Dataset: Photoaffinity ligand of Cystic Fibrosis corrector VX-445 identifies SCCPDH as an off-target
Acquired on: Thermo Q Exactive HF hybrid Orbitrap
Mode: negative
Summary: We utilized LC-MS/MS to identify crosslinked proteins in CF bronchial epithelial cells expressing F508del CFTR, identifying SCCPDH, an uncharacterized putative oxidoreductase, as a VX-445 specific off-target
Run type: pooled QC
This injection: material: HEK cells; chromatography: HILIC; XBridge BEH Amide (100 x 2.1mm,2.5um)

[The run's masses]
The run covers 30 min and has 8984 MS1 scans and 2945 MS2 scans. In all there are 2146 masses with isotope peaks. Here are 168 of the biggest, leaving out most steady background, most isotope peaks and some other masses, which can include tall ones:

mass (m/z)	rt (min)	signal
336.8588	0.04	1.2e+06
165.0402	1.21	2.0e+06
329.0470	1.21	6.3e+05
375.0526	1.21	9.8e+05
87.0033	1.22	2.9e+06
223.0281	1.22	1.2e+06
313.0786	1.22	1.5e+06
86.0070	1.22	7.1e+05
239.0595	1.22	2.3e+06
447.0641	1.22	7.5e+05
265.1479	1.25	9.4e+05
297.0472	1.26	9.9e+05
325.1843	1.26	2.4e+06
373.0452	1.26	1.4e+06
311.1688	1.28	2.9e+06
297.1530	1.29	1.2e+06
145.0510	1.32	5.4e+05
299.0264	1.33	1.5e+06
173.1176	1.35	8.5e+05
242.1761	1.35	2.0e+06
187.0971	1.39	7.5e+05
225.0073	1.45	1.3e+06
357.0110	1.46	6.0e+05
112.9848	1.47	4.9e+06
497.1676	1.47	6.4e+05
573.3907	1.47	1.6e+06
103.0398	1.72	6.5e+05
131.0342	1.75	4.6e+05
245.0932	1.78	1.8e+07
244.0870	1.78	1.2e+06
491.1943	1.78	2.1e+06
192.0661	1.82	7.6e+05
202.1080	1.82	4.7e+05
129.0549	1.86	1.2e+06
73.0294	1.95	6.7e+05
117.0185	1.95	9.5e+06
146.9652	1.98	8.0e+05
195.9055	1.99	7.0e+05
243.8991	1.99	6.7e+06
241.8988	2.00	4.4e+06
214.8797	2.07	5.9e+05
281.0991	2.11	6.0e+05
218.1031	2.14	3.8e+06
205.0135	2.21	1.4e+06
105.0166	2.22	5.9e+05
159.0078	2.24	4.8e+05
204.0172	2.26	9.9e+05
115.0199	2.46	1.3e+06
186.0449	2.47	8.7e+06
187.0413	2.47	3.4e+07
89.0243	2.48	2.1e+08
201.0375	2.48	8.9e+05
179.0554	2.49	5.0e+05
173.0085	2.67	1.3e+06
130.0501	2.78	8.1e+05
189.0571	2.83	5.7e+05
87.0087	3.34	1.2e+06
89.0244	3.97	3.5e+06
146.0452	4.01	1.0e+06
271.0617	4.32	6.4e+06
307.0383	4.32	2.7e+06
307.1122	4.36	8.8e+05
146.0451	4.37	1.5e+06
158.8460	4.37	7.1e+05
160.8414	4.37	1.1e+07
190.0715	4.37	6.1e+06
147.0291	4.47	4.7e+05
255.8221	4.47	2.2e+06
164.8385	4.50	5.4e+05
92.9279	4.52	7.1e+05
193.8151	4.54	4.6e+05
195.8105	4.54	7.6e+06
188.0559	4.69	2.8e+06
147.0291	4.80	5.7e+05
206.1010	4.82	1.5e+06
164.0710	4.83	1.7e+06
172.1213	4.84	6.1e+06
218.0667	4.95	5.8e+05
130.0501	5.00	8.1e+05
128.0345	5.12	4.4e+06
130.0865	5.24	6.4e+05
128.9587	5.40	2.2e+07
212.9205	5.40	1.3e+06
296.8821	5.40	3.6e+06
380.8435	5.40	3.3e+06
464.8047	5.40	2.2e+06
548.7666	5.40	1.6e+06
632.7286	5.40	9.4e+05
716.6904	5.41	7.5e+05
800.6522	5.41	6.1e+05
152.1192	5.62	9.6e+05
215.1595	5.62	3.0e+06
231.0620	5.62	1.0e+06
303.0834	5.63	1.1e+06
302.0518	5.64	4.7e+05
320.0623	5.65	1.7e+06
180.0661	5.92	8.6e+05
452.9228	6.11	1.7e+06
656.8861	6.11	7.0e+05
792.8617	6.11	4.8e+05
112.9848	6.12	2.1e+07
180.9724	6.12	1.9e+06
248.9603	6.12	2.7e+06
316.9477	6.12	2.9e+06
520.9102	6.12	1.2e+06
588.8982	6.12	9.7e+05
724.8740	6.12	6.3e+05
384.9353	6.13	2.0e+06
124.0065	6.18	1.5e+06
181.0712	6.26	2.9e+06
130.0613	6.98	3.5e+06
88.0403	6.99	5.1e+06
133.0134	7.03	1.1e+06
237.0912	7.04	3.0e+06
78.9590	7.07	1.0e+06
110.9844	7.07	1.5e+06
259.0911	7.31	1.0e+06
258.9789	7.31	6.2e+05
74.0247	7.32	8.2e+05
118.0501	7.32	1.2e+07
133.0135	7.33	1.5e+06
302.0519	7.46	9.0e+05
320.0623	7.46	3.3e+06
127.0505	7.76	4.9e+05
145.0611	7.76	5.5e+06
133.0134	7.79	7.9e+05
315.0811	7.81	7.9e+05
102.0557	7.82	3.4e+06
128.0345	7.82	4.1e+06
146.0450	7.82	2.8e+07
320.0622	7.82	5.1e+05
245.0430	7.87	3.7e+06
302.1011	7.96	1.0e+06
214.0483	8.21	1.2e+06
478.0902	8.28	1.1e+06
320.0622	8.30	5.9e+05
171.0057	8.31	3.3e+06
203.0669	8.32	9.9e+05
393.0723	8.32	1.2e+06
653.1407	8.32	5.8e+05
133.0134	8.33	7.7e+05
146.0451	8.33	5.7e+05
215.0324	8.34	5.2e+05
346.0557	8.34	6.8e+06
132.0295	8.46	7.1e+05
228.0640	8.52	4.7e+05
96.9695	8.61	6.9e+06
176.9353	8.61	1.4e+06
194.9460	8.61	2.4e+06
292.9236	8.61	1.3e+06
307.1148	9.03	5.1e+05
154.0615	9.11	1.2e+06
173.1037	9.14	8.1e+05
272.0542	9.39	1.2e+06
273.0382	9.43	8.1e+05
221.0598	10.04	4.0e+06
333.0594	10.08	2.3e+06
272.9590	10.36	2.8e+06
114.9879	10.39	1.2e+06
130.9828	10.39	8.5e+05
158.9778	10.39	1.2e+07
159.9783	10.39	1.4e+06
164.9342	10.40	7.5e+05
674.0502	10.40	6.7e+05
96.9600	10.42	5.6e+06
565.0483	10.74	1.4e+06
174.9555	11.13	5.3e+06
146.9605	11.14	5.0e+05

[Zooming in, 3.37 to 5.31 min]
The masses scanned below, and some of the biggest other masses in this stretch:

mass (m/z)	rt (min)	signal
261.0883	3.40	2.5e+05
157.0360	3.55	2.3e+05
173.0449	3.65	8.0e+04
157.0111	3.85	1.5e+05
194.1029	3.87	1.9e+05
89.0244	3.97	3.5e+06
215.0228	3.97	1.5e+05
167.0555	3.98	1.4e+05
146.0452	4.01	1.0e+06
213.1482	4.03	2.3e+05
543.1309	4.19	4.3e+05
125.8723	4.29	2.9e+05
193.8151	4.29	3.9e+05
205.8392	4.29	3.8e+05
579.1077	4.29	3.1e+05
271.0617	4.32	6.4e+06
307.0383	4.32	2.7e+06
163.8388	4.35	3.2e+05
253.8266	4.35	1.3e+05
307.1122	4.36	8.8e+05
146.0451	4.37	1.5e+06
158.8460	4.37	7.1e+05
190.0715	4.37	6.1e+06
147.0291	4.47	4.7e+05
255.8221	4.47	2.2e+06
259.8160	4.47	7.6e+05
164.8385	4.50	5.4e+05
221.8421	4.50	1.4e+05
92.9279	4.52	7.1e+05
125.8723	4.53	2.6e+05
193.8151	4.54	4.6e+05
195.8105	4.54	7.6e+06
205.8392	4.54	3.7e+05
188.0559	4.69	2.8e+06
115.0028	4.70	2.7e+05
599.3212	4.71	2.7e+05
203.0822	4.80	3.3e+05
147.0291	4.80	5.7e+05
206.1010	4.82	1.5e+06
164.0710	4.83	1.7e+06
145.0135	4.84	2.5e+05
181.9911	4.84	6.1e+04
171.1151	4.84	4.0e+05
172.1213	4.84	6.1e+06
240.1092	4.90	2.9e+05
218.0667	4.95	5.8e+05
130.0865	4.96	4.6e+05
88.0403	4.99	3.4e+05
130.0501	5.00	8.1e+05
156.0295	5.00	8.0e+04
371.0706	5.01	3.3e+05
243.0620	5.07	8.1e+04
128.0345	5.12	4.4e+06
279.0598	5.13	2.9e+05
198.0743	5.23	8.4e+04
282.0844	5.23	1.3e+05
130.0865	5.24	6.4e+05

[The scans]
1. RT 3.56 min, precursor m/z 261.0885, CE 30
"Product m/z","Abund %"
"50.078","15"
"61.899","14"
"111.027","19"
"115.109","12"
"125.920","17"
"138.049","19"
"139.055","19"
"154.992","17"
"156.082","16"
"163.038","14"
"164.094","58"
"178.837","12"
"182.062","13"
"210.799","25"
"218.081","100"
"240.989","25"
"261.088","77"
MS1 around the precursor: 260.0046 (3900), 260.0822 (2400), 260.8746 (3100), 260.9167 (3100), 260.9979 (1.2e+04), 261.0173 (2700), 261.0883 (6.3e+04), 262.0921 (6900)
Precursor loses HNCO to 218.081. Ion formula probably C13H13N2O4-.

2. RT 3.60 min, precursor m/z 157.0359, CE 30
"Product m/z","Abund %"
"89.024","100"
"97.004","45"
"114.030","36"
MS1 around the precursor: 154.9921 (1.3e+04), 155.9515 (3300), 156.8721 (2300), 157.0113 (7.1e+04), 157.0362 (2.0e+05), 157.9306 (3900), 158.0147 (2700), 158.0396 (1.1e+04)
Precursor loses HNCO to 114.030. [M-H]- of C4H6N4O3; a weak lead is Allantoin, NC(=O)NC1N=C(O)N=C1O or something close to it.
Chance of each structure for C4H6N4O3 [M-H]-:
Allantoin, NC(=O)NC1N=C(O)N=C1O, p=49%
other, p=51%

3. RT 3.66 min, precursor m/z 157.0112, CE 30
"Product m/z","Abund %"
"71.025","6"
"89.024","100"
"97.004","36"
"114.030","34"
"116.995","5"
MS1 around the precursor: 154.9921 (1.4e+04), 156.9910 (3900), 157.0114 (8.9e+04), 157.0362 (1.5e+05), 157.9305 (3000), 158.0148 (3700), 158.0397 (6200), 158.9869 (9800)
No formula scored well. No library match. The spectrum may be mixed.

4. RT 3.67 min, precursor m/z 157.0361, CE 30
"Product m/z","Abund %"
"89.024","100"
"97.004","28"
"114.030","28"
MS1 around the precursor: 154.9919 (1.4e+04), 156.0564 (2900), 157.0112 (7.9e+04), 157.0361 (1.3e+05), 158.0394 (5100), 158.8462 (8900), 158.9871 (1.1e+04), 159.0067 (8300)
Precursor loses HNCO to 114.030. [M-H]- of C4H6N4O3; a weak lead is Allantoin, NC(=O)NC1N=C(O)N=C1O or something close to it.
Chance of each structure for C4H6N4O3 [M-H]-:
Allantoin, NC(=O)NC1N=C(O)N=C1O, p=49%
other, p=51%

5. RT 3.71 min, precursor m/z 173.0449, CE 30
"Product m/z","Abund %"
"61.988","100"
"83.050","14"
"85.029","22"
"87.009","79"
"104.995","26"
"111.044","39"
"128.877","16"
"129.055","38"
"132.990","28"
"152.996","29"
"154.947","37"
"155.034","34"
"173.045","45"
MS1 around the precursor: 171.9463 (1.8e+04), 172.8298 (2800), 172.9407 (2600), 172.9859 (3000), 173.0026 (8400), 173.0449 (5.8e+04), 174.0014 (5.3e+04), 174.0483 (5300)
Precursor loses H2O to 155.034, CO2 to 129.055. The ion is C7H9O5-.

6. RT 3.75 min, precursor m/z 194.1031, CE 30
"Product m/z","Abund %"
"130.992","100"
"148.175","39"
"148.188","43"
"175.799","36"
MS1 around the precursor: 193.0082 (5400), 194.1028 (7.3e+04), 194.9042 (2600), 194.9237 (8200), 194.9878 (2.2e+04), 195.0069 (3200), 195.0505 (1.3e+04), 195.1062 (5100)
Ion formula probably C7H16NO5-. Much of the strong signal is not assigned to this ion.

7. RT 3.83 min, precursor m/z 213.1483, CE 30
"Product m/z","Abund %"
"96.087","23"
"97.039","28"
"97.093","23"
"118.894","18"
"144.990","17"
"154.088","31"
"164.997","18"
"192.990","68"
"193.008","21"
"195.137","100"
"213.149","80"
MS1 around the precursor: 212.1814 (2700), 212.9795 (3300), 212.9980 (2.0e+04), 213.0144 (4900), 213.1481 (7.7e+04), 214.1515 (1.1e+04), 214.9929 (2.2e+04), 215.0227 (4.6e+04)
Precursor loses H2O to 195.137. No formula scored well. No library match.

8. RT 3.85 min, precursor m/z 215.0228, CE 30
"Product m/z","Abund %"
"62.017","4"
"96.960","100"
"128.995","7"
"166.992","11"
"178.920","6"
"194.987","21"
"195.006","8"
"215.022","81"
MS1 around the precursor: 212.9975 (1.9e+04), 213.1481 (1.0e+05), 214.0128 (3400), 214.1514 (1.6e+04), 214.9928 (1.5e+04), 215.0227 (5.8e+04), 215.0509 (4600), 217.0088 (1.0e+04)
C5H11O7S-; most likely C5H12O7S as [M-H]-. No structure assigned. Class: Organic sulfuric acids and derivatives.
Chance of each structure for C5H12O7S [M-H]-:
[3-hydroxy-2,2-bis(hydroxymethyl)propyl] hydrogen sulfate, O=S(=O)(O)OCC(CO)(CO)CO (in silico), p=7%
CC(O)C(O)C(O)COS(=O)(=O)O (in silico), p=3%
other, p=90%

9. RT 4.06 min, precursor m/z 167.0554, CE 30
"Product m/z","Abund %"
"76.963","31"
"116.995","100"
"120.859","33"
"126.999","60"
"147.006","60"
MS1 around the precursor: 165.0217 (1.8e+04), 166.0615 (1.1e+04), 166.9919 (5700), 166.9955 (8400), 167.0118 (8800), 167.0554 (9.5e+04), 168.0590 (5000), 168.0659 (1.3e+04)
Ion formula probably C5H11O6-. Much of the strong signal is not assigned to this ion.

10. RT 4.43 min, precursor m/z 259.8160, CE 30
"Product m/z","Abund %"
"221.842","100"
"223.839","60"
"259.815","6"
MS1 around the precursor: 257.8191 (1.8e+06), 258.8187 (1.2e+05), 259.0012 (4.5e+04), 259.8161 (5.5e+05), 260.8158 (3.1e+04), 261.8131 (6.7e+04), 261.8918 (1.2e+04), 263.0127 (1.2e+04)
Reads as inorganic or metal-containing ion.

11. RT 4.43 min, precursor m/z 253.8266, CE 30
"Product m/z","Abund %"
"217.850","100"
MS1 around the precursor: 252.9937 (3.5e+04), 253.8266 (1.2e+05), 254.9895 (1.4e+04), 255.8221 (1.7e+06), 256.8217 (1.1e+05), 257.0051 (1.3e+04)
Reads as inorganic or metal-containing ion.

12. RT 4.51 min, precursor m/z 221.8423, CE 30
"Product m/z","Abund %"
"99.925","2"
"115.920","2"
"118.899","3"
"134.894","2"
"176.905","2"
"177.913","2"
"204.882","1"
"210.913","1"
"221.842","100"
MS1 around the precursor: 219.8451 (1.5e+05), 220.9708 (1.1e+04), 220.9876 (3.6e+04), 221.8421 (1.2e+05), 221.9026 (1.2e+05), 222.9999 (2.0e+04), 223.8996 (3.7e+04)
Reads as inorganic or metal-containing ion. The spectrum may be mixed.

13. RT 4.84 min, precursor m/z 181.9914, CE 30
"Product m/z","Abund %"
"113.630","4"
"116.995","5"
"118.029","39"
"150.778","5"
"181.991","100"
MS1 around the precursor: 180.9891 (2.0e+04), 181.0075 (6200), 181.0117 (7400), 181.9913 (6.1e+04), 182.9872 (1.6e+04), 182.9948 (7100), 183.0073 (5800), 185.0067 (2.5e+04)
C7H4NO3S-; most likely C7H5NO3S as [M-H]-. No structure assigned.
Chance of each structure for C7H5NO3S [M-H]-:
Saccharin, O=C1NS(=O)(=O)c2ccccc21, p=11%
other, p=89%

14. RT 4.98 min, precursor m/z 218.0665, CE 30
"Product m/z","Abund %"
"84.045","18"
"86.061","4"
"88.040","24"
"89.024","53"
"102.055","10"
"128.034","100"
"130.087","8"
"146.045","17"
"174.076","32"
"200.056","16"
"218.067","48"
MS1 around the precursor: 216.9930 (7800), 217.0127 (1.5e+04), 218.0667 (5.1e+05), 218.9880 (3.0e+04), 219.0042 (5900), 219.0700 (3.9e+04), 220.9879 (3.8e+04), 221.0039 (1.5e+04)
The ion is C8H12NO6-. Class: Carboxylic acids and derivatives.

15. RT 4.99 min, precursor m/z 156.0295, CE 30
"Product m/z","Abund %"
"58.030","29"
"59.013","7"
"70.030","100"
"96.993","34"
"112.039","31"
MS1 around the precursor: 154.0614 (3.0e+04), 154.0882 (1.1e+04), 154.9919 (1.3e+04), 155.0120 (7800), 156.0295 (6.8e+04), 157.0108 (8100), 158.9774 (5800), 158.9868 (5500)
The ion is C6H6NO4-.

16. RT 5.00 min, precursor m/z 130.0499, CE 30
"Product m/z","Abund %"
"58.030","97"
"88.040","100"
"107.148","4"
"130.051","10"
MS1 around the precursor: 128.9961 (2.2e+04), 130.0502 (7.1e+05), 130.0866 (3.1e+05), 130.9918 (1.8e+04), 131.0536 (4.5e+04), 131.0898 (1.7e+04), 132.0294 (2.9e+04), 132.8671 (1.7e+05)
Precursor loses C2H2O to 88.040. Ion formula probably C5H8NO3-.

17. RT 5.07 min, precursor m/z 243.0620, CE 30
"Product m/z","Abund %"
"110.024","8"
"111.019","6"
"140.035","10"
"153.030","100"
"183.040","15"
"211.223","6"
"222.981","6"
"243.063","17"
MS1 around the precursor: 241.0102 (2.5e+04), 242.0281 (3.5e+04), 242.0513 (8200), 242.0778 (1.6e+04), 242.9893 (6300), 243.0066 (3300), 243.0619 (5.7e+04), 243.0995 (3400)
Putatively Pseudouridine (C9H12N2O6, [M-H]-): O=c1[nH]cc(C2OC(CO)C(O)C2O)c(=O)[nH]1

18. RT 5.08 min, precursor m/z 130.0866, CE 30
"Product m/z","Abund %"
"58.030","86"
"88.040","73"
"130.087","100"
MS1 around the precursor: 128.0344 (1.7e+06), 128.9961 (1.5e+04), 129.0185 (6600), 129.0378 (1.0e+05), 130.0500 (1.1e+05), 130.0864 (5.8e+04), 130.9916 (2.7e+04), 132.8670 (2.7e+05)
Precursor loses C3H6 to 88.040. C6H12NO2-; most likely C6H13NO2 as [M-H]-. No structure assigned. Class: Carboxylic acids and derivatives. The spectrum may be mixed.
Chance of each structure for C6H13NO2 [M-H]-:
Leucine, CC(C)CC(N)C(=O)O, p=31%
2-(propan-2-ylamino)propanoic acid, CC(C)NC(C)C(=O)O, p=10%
other, p=59%

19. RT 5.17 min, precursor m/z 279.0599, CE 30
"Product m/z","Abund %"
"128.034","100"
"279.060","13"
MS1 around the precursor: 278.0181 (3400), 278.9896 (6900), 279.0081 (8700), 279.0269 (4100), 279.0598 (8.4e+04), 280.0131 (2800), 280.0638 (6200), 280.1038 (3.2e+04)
Candidate ion formulas, none certain: C5H16N2O9P-, score 0.25; C12H11N2O6-, score 0.21. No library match.

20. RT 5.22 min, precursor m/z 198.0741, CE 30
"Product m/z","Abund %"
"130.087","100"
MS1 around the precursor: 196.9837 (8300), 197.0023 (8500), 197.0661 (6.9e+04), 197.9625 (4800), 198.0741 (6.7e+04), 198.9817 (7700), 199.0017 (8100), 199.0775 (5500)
C7H13NNaO4-; most likely C6H13NO2 as [M-H+HCOONa]-. No structure assigned. This ion alone may not settle the call.

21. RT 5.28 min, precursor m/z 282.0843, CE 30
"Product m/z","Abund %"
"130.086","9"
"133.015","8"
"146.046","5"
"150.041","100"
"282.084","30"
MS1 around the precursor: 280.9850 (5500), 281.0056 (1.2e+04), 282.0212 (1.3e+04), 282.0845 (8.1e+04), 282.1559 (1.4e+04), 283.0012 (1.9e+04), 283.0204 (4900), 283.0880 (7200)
Precursor loses C5H8O4 to 150.041. [M-H]- of C10H13N5O5; probably Guanosine, Nc1nc2c(ncn2C2OC(CO)C(O)C2O)c(=O)[nH]1 or a near isomer.
Chance of each structure for C10H13N5O5 [M-H]-:
Guanosine, Nc1nc2c(ncn2C2OC(CO)C(O)C2O)c(=O)[nH]1, p=32%
Nc1nc2c(ncn2C2(O)COC(CO)C2O)c(=O)[nH]1, p=5%
other, p=63%

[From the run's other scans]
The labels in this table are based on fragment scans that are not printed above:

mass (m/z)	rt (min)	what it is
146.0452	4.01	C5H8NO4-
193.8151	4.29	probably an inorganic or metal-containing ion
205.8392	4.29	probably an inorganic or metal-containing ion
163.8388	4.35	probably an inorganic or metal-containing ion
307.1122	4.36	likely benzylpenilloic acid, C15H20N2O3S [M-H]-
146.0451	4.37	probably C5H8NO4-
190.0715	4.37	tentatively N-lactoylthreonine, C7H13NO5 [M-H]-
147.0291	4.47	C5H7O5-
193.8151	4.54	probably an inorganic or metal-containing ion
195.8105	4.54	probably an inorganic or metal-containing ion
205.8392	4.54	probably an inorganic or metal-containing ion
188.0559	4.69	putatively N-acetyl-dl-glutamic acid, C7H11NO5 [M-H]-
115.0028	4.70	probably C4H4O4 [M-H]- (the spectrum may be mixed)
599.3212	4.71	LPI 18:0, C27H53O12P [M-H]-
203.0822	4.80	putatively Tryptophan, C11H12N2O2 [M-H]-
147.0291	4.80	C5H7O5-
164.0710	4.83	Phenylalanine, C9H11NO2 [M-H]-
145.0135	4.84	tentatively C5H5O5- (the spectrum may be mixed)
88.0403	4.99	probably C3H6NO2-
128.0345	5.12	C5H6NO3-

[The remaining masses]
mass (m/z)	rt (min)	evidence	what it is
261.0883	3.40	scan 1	tentatively C13H13N2O4-
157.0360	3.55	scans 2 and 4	tentatively Allantoin or an isomer, C4H6N4O3 [M-H]-
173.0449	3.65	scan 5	probably C7H9O5-
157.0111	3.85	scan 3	no label
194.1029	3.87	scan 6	tentatively C7H16NO5- (the spectrum may be mixed)
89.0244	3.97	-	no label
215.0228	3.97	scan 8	probably C5H12O7S [M-H]-
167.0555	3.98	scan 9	tentatively C5H11O6- (the spectrum may be mixed)
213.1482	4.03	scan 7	no label
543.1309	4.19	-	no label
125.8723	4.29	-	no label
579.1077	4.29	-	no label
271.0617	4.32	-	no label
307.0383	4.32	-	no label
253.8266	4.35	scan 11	probably an inorganic or metal-containing ion
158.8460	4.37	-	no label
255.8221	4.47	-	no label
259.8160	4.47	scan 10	probably an inorganic or metal-containing ion
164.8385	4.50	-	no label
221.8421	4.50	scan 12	probably an inorganic or metal-containing ion
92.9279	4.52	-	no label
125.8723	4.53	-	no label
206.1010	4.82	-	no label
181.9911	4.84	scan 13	probably C7H5NO3S [M-H]-
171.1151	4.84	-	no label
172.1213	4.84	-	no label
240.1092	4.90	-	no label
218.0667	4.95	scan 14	C8H12NO6-
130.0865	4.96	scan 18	probably C6H13NO2 [M-H]- (the spectrum may be mixed)
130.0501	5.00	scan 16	tentatively C5H8NO3-
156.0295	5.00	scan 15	C6H6NO4-
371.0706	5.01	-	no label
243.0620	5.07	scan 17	putatively Pseudouridine, C9H12N2O6 [M-H]-
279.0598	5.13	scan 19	no label
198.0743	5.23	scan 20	probably C6H13NO2 [M-H+HCOONa]-
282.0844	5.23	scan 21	likely Guanosine or an isomer, C10H13N5O5 [M-H]-
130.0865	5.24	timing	probably [M-H]- of the molecule that gives 198.0743 (C6H13NO2)

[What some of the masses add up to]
- At 5.23 min, 2 masses probably come from one molecule, C6H13NO2: 198.0743 [M-H+HCOONa]- and 130.0865 [M-H]-.